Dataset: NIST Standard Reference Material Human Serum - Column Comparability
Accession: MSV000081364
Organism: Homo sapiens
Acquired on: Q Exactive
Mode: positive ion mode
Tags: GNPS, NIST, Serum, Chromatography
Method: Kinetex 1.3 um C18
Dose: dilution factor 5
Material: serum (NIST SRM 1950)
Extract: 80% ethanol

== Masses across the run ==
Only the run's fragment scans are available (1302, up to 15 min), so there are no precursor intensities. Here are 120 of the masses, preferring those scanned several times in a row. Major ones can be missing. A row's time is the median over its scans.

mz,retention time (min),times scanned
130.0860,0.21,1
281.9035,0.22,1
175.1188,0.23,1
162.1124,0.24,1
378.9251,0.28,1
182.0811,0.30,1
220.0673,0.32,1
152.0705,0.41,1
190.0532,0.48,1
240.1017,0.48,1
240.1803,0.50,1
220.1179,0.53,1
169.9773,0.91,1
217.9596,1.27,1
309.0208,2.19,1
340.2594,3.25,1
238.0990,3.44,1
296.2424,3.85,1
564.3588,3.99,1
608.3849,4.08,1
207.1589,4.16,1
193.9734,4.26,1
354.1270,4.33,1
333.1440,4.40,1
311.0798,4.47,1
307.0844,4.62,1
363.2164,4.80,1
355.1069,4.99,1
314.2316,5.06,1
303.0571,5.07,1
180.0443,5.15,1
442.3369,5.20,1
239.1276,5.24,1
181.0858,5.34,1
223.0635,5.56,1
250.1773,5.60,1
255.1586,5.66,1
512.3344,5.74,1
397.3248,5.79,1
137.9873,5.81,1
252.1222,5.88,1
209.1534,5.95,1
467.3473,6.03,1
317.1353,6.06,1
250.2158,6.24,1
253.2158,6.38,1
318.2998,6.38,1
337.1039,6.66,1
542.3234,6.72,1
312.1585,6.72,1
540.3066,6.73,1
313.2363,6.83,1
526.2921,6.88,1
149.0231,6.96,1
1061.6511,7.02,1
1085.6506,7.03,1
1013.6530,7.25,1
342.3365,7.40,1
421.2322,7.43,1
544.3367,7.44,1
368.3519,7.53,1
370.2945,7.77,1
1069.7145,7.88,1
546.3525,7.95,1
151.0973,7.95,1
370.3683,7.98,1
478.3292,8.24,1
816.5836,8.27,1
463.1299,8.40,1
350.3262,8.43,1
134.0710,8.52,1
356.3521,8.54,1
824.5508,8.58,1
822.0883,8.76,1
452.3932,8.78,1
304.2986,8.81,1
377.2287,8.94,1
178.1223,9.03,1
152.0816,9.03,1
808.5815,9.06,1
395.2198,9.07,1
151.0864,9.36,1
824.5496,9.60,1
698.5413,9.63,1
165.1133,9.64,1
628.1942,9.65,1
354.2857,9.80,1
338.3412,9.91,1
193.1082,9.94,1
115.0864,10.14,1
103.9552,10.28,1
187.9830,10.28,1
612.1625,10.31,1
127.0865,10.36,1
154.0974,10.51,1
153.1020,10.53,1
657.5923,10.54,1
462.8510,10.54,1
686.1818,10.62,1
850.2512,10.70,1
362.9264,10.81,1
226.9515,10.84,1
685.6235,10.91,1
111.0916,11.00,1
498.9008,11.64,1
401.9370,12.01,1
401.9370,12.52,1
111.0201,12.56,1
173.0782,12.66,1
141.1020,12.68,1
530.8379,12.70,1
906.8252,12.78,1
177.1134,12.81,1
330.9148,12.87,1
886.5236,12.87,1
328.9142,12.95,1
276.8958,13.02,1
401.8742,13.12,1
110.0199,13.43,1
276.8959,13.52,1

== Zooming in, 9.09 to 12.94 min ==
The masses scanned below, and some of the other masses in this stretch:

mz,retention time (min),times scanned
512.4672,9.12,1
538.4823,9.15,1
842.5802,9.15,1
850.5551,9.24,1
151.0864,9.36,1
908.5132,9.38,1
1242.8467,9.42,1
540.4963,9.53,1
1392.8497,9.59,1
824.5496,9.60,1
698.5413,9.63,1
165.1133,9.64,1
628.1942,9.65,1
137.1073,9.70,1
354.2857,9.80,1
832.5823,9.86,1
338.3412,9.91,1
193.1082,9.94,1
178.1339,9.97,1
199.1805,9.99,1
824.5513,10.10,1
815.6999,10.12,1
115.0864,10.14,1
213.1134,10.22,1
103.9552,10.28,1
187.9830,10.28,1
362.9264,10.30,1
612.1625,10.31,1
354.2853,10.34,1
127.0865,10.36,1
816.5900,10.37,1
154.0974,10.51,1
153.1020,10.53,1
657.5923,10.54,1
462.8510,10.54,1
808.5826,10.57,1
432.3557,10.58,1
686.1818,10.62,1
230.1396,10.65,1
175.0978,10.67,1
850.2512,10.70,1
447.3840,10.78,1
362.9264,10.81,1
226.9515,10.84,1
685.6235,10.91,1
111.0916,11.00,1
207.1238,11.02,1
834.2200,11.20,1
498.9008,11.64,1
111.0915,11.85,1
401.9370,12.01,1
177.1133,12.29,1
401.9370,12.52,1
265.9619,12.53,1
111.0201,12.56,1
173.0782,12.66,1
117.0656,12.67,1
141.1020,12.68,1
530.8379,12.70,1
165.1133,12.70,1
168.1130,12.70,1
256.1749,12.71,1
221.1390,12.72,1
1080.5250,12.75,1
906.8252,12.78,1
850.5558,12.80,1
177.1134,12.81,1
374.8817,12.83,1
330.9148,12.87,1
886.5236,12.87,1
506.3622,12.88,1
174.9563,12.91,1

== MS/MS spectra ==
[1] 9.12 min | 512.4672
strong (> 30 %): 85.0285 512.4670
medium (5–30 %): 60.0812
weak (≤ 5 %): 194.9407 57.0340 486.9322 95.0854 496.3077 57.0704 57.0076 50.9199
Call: Assigned ions: 85.0285 C4H5O2+, 60.0812 C3H10N+. Composition C31H62NO4+; not identified further. Confidence 1.00. Likely class: Fatty Acyls.

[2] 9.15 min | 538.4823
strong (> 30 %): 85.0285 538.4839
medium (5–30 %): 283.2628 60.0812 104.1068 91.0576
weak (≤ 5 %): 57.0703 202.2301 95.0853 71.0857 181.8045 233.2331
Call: Fragment formulas: 283.2628 C18H35O2+, 104.1068 C5H14NO+, 85.0285 C4H5O2+, 60.0812 C3H10N+, 57.0703 C4H9+. Composition C33H64NO4+; not identified further. Confidence 0.98. Likely class: Fatty Acyls.

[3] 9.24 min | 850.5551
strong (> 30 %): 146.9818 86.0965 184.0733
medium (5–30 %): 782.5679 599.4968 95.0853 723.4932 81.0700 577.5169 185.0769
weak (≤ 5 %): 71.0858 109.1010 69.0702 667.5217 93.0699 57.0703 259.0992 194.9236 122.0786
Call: No formula scored well. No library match.

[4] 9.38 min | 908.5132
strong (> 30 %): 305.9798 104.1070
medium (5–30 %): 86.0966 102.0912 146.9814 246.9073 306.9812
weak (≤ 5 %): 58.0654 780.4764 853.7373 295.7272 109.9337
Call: No formula scored well. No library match.

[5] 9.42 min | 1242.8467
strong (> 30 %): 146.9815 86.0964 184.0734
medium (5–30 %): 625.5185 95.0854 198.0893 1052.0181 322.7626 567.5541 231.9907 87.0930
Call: No formula scored well. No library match.

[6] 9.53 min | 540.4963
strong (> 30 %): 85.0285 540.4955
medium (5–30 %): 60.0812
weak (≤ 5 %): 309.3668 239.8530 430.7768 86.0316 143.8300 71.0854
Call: Fragment formulas: 85.0285 C4H5O2+, 60.0812 C3H10N+. Composition C33H66NO4+; not identified further. Confidence 1.00.

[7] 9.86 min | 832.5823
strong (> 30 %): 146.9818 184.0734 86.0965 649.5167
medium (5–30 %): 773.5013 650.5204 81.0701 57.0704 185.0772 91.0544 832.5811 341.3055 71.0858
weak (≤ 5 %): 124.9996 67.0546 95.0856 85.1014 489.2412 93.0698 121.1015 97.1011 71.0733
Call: Tentative composition C46H84NNaO8P+. Confidence 0.57. Likely class: Glycerophospholipids.

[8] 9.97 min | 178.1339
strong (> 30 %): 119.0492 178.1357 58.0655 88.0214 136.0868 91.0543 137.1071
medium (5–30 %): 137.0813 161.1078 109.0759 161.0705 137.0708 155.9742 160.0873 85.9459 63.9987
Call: Neutral losses: NH3 to 161.1078, C3H6 to 136.0868. Tentative composition C10H16N3+. Another ion of the same compound would help confirm this. Confidence 0.88.

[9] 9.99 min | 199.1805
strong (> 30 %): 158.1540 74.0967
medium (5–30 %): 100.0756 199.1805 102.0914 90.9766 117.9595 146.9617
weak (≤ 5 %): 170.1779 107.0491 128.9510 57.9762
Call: Composition C11H23N2O+; not identified further. Confidence 0.99. Likely class: Organic carbonic acids and derivatives.

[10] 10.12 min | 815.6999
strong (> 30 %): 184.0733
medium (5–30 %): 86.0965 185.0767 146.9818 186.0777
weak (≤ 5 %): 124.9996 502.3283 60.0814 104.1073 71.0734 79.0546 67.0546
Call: [M+H]+ of SM 42:1;O2, C47H95N2O6P. Confidence 0.93.

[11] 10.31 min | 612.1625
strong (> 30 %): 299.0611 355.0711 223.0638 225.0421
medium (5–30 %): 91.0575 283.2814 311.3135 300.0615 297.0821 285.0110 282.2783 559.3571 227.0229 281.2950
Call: Reads as siloxane background ion. Confidence 0.95.

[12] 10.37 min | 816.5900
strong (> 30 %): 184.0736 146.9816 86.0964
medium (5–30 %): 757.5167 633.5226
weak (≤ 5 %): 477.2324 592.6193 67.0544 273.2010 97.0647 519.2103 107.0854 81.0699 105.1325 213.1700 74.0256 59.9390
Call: Neutral losses: C3H9N to 757.5167. Tentative composition C46H84NNaO7P+. Confidence 0.73. Likely class: Glycerophospholipids.

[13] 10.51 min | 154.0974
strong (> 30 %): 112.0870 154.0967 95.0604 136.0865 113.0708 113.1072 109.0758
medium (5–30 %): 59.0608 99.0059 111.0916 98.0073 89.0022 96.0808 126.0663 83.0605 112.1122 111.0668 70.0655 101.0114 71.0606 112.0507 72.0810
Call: Composition C7H12N3O+; not identified further. Confidence 1.00.

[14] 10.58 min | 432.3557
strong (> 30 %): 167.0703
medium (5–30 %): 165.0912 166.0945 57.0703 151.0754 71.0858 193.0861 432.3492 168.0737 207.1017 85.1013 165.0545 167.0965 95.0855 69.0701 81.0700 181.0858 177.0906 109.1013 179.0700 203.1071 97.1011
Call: No formula scored well. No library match.

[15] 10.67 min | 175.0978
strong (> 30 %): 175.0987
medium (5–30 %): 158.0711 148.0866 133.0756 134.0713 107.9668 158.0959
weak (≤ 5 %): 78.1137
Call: Ion C9H11N4+, likely [M+H]+ of C9H10N4; structure open. Confidence 0.86.
Candidates for C9H10N4 [M+H]+, with the chance of each: 0.05 Cc1nc(N)nc2ccc(N)cc12 (in silico); 0.05 Cc1ccc2nc(N)nc(C)c2n1 (in silico); 0.90 not listed

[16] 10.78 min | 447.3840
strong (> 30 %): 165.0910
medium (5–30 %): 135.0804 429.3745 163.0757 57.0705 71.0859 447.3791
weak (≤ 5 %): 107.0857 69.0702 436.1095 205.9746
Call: Peaks explained: 165.0910 C10H13O2+, 163.0757 C10H11O2+, 135.0804 C9H11O+, 57.0705 C4H9+. Composition C29H51O3+; not identified further. Confidence 1.00. Likely class: Prenol lipids.

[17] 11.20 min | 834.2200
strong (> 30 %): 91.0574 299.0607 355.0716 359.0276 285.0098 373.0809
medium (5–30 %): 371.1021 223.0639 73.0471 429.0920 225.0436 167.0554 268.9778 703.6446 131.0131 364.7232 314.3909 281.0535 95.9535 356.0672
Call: Reads as siloxane background ion. Confidence 0.95.

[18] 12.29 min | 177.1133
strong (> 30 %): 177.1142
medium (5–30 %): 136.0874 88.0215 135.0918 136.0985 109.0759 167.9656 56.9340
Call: Assigned product ions: 136.0874 C7H10N3+, 135.0918 C8H11N2+, 109.0759 C6H9N2+. Tentative composition C9H13N4+. Confidence 0.90.

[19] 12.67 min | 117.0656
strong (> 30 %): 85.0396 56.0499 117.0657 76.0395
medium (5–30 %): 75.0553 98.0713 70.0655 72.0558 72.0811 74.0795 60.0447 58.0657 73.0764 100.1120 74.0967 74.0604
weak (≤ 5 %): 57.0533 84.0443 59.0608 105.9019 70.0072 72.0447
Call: Composition C4H9N2O2+; not identified further. Confidence 1.00.

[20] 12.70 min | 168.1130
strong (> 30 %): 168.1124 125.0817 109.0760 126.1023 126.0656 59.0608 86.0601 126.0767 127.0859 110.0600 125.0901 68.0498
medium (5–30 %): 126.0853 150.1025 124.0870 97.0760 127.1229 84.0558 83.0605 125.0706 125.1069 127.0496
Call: Neutral losses: H2O to 150.1025, C2H2O to 126.1023, C3H6 to 126.0656, HNCO to 125.1069. Composition C8H14N3O+; not identified further. Confidence 0.96.

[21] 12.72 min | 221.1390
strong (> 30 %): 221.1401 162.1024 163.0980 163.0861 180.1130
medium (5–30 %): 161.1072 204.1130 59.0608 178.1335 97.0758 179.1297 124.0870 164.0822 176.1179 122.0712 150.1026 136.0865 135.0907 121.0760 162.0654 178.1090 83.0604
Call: Fragments: 163.0980 C8H11N4+, 162.1024 C9H12N3+. Tentative composition C11H17N4O+. Confidence 0.59.

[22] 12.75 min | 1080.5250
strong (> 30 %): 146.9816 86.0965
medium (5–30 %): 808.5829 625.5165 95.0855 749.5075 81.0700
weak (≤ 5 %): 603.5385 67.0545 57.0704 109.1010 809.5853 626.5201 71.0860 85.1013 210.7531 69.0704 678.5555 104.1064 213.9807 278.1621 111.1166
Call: No formula scored well. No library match.

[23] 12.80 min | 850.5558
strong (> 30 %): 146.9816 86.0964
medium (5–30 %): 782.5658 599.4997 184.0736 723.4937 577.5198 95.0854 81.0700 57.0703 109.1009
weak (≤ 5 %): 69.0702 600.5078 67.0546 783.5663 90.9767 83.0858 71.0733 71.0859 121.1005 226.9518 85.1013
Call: No formula scored well. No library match.

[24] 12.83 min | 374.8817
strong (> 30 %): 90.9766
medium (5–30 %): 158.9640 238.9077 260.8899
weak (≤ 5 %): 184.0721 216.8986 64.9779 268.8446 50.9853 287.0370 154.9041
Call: Reads as inorganic or metal-containing ion. Confidence 0.80.

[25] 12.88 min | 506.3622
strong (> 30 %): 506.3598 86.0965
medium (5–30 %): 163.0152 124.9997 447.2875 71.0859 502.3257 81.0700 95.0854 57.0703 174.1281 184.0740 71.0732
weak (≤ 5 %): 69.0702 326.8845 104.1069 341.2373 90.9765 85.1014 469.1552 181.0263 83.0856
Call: Composition C26H53NO6P+; not identified further. Confidence 1.00. Likely class: Glycerophospholipids.

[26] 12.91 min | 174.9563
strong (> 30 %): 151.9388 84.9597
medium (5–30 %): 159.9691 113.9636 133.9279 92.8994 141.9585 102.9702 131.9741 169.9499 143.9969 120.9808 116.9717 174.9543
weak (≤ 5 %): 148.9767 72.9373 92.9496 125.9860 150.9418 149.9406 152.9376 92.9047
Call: Reads as inorganic or metal-containing ion. Confidence 0.80.

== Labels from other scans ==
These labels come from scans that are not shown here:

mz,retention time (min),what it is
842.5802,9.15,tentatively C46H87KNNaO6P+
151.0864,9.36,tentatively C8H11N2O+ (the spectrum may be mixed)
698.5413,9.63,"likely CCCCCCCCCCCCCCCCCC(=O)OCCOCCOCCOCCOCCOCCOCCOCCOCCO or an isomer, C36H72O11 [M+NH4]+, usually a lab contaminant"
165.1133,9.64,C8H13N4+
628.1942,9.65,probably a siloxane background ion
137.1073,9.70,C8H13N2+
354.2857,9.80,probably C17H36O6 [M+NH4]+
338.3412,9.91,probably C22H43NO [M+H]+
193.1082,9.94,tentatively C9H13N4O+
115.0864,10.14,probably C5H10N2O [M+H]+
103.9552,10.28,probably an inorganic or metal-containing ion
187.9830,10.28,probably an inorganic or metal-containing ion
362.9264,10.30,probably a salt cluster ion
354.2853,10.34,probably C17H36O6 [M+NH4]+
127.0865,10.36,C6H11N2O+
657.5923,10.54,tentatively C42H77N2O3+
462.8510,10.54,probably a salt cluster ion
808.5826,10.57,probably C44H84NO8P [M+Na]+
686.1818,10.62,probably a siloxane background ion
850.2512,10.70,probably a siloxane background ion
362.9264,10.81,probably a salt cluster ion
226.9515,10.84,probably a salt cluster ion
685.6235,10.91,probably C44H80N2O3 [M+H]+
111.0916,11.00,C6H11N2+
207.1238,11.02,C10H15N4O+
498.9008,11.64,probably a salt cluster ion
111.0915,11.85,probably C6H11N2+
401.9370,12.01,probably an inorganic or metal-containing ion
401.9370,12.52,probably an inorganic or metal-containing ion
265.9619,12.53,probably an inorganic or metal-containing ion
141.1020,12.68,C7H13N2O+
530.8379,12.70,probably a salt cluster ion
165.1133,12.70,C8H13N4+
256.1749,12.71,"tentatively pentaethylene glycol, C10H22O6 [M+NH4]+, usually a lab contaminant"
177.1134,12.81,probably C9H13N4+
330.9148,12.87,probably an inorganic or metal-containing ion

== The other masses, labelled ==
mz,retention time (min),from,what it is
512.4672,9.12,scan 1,C31H62NO4+
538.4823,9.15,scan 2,C33H64NO4+
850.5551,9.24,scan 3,not assigned
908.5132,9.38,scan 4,not assigned
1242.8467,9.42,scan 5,not assigned
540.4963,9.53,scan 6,C33H66NO4+
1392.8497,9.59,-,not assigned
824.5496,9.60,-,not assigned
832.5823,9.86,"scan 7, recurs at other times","tentatively C46H84NNaO8P+ (perhaps background, or a peak's tail)"
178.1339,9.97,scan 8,tentatively C10H16N3+
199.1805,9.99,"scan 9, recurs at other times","C11H23N2O+ (perhaps background, or a peak's tail)"
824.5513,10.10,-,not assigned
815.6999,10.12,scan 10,"SM 42:1;O2, C47H95N2O6P [M+H]+"
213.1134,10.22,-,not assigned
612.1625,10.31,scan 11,probably a siloxane background ion
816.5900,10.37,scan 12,tentatively C46H84NNaO7P+
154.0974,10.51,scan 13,C7H12N3O+
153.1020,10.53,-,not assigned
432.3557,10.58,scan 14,not assigned
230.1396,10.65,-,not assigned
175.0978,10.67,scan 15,probably C9H10N4 [M+H]+
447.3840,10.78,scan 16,C29H51O3+
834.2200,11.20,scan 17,probably a siloxane background ion
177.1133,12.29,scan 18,tentatively C9H13N4+
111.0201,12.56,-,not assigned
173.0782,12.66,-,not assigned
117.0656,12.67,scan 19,C4H9N2O2+
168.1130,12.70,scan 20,C8H14N3O+
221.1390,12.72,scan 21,tentatively C11H17N4O+
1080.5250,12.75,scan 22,not assigned
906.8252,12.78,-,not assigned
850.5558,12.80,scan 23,not assigned
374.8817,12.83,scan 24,probably an inorganic or metal-containing ion
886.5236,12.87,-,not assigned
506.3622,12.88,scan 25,C26H53NO6P+
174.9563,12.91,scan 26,probably an inorganic or metal-containing ion